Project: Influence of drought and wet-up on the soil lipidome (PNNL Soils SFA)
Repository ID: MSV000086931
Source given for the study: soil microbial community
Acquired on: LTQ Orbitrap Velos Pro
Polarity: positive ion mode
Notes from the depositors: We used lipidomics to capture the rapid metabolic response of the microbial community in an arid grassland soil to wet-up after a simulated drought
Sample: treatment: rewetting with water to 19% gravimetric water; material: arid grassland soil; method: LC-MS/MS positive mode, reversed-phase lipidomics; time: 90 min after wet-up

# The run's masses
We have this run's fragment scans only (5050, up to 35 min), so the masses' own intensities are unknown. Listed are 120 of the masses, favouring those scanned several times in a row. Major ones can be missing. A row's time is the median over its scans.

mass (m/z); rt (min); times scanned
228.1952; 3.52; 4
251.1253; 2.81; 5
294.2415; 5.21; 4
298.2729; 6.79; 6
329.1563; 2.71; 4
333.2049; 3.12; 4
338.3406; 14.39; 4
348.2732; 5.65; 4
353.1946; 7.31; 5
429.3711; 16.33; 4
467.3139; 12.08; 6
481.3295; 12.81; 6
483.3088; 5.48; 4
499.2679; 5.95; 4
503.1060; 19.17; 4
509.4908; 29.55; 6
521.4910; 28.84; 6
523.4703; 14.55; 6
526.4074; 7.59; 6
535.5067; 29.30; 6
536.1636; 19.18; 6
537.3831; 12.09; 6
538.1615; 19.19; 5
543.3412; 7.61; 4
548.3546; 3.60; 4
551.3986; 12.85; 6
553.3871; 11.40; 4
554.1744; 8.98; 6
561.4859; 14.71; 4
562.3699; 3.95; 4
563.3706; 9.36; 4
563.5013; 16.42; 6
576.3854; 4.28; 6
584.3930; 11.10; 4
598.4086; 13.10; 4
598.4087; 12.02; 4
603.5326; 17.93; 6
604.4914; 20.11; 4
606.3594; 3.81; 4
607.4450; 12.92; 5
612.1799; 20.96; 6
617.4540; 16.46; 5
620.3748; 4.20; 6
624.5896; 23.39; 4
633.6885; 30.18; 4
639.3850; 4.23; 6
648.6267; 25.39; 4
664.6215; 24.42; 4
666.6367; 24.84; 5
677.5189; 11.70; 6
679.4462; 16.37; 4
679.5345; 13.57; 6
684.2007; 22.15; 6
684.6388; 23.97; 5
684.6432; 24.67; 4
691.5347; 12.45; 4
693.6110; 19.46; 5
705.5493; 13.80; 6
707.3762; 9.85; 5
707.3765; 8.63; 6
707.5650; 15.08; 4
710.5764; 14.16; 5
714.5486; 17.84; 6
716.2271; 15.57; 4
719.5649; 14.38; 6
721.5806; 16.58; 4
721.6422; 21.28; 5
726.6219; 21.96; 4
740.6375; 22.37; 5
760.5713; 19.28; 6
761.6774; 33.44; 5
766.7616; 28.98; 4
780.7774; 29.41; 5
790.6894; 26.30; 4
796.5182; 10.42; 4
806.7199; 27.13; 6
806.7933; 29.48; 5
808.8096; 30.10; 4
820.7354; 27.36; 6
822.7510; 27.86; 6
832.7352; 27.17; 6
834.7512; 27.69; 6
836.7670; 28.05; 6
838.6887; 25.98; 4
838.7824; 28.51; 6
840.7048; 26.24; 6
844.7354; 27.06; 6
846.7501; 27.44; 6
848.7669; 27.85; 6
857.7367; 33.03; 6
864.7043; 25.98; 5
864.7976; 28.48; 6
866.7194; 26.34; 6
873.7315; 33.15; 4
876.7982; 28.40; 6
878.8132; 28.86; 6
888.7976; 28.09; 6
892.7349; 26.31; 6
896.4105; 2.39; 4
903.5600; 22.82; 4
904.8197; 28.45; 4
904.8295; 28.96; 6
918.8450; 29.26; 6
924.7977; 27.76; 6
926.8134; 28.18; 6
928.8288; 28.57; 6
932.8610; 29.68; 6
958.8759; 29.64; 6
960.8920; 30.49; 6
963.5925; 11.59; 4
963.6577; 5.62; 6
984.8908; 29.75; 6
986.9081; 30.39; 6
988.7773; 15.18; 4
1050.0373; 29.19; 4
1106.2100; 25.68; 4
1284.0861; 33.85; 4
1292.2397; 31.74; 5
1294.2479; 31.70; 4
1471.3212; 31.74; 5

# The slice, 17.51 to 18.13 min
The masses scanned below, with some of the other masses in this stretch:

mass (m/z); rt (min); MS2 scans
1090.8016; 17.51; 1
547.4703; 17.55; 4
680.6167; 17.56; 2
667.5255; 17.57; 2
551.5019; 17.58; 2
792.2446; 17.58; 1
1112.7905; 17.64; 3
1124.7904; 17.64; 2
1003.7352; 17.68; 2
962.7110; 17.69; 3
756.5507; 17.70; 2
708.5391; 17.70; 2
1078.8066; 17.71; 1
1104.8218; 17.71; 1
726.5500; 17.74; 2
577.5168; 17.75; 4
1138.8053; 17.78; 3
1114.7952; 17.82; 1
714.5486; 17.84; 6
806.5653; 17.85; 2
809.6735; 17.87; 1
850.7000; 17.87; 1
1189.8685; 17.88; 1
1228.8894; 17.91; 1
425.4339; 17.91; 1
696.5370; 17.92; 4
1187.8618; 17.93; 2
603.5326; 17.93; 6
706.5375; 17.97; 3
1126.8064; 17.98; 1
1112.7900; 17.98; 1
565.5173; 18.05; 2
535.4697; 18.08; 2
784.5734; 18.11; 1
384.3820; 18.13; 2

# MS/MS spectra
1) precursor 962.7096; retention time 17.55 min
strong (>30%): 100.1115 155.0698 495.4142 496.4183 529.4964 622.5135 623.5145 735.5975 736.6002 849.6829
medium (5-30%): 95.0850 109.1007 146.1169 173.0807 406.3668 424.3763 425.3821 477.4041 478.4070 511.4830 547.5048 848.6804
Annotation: Low-mass fragments fit 155.0698 C8H11O3+, 146.1169 C7H16NO2+, 109.1007 C8H13+, 100.1115 C6H14N+, 95.0850 C7H11+.

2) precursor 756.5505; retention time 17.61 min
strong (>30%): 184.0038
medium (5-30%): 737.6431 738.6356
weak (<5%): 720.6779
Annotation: Ion formula probably C42H79NO8P+. A better scan would help confirm this.

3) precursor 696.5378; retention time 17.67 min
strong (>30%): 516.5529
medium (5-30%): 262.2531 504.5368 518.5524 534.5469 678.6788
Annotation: Reads as inorganic or metal-containing ion. A better scan would help confirm this. (p = 0.78)

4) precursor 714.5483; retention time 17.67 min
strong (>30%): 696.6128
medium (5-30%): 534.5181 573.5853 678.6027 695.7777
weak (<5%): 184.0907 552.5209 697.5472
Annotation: Ion formula probably C40H76NO9+. A better scan would help confirm this. Much of the strong signal is not assigned to this ion.

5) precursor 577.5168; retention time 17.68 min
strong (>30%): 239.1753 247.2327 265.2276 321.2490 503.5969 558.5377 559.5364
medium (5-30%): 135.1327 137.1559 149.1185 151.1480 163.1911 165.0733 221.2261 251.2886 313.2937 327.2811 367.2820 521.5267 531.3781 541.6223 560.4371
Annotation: Ion formula probably C37H69O4+. A better scan would help confirm this.

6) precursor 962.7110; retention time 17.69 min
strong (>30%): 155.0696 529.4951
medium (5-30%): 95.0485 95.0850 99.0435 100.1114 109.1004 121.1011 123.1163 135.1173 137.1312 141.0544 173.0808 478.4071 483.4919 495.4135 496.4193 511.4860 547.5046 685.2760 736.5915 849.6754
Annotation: Low-mass fragments fit 155.0696 C8H11O3+, 123.1163 C9H15+, 109.1004 C8H13+, 100.1114 C6H14N+, 95.0850 C7H11+.

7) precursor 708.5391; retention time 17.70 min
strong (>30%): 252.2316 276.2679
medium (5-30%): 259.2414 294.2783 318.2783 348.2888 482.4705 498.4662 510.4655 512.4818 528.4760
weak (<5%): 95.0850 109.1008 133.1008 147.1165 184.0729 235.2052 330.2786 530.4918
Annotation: Mass differences fit C6H12O6 to 528.4760. Tentatively the lipid HexCer 35:4;O2 (C41H73NO8, [M+H]+). (p = 0.64)

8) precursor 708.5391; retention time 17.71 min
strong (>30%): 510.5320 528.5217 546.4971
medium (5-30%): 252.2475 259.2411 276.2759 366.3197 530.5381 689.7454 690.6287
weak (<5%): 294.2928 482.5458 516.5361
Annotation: The ion is C41H74NO8+. A better scan would help confirm this.

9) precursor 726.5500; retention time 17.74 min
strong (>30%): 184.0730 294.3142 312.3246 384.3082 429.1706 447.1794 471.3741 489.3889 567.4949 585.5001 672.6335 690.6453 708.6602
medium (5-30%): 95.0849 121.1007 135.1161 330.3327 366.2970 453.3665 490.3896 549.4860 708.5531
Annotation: Low-mass fragments fit 135.1161 C10H15+, 121.1007 C9H13+, 95.0849 C7H11+.

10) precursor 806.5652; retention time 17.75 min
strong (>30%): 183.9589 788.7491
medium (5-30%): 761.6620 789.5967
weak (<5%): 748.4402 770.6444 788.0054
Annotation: Ion formula probably C46H81NO8P+. A better scan would help confirm this. Much of the strong signal is not assigned to this ion.

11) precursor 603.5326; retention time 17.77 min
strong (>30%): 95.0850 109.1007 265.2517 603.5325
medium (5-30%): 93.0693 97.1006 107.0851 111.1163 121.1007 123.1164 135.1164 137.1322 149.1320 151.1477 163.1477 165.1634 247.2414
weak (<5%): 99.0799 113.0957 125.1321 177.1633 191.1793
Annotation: C39H71O4+; most likely C39H72O5 as [M+H-H2O]+. No structure assigned. (p = 0.96)

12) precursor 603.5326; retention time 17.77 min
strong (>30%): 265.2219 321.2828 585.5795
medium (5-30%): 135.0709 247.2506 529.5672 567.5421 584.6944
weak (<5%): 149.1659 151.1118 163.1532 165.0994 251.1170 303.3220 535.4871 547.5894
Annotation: Ion formula probably C39H71O4+. Much of the strong signal is not assigned to this ion.

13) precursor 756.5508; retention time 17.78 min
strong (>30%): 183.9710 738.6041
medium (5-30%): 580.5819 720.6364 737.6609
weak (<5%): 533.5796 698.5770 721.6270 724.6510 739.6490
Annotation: Ion formula probably C42H79NO8P+. A better scan would help confirm this. Much of the strong signal is not assigned to this ion.

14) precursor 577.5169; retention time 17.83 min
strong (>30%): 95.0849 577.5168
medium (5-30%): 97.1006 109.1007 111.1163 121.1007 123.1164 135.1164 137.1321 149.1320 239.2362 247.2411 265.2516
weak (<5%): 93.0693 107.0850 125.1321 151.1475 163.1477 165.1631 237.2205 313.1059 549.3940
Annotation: The ion is C37H69O4+. (p = 1.00) Class: Glycerolipids.

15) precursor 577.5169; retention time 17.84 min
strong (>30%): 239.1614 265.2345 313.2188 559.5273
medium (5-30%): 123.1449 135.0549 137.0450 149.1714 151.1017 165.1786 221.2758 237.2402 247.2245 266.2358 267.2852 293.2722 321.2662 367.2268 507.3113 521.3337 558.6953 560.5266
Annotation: The ion is C37H69O4+. A better scan would help confirm this.

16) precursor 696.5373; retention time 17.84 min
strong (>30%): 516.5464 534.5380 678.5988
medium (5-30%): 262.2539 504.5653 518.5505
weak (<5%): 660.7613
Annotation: Ion formula probably C40H74NO8+.

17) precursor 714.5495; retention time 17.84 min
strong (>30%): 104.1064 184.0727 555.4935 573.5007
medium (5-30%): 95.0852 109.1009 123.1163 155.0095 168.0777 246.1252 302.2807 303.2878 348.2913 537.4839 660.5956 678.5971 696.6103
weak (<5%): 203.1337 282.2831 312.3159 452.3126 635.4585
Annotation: Low-mass fragments fit 123.1163 C9H15+, 109.1009 C8H13+, 104.1064 C5H14NO+, 95.0852 C7H11+.

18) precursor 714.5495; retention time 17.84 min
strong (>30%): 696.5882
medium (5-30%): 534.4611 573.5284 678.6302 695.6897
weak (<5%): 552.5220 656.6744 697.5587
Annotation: Ion formula probably C40H76NO9+. A better scan would help confirm this. Much of the strong signal is not assigned to this ion.

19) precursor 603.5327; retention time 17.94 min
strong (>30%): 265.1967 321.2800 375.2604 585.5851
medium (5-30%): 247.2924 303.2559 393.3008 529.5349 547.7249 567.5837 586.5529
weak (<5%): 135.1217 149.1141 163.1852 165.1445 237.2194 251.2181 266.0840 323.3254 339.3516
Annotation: Ion formula probably C39H71O4+.

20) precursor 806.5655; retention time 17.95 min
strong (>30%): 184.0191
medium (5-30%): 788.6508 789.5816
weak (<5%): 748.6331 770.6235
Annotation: Ion formula probably C46H81NO8P+. A better scan would help confirm this. Much of the strong signal is not assigned to this ion.

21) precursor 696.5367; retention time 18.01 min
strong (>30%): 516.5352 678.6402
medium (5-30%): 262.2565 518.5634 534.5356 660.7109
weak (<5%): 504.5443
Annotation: Ion formula probably C40H74NO8+. Much of the strong signal is not assigned to this ion.

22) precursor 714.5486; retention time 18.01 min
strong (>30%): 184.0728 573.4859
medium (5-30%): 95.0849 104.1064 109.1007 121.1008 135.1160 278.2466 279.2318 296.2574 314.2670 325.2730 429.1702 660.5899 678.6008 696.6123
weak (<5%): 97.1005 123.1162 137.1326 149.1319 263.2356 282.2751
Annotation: Low-mass fragments fit 135.1160 C10H15+, 121.1008 C9H13+, 109.1007 C8H13+, 104.1064 C5H14NO+, 95.0849 C7H11+.

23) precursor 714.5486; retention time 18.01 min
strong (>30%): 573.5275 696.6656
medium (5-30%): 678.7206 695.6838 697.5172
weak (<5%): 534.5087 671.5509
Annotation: Ion formula probably C40H76NO9+. A better scan would help confirm this. Much of the strong signal is not assigned to this ion.

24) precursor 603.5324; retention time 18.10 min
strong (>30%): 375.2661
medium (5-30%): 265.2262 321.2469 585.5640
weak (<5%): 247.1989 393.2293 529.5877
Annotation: The ion is C39H71O4+. A better scan would help confirm this. Much of the strong signal is not assigned to this ion.

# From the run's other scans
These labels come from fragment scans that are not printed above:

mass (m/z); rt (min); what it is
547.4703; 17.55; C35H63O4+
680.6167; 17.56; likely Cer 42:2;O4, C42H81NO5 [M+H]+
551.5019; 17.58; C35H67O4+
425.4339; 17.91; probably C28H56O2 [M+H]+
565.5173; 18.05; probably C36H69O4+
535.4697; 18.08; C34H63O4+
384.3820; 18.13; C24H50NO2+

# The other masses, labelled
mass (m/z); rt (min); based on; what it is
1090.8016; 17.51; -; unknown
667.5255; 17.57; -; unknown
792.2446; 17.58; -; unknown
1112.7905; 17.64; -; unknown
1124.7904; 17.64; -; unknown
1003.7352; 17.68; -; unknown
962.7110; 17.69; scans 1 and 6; unknown
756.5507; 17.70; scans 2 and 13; tentatively C42H79NO8P+
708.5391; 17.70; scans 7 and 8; tentatively HexCer 35:4;O2, C41H73NO8 [M+H]+
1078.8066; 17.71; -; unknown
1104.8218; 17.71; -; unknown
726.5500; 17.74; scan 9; unknown
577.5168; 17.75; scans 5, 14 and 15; tentatively C37H69O4+
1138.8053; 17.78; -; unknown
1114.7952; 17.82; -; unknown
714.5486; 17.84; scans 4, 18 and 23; tentatively C40H76NO9+ (the spectrum may be mixed)
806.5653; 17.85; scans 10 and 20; tentatively C46H81NO8P+ (the spectrum may be mixed)
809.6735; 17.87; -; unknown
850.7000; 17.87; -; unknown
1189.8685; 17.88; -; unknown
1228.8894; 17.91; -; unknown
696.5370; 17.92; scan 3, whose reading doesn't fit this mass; unknown
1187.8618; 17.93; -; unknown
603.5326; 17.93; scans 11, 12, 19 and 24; probably C39H72O5 [M+H-H2O]+
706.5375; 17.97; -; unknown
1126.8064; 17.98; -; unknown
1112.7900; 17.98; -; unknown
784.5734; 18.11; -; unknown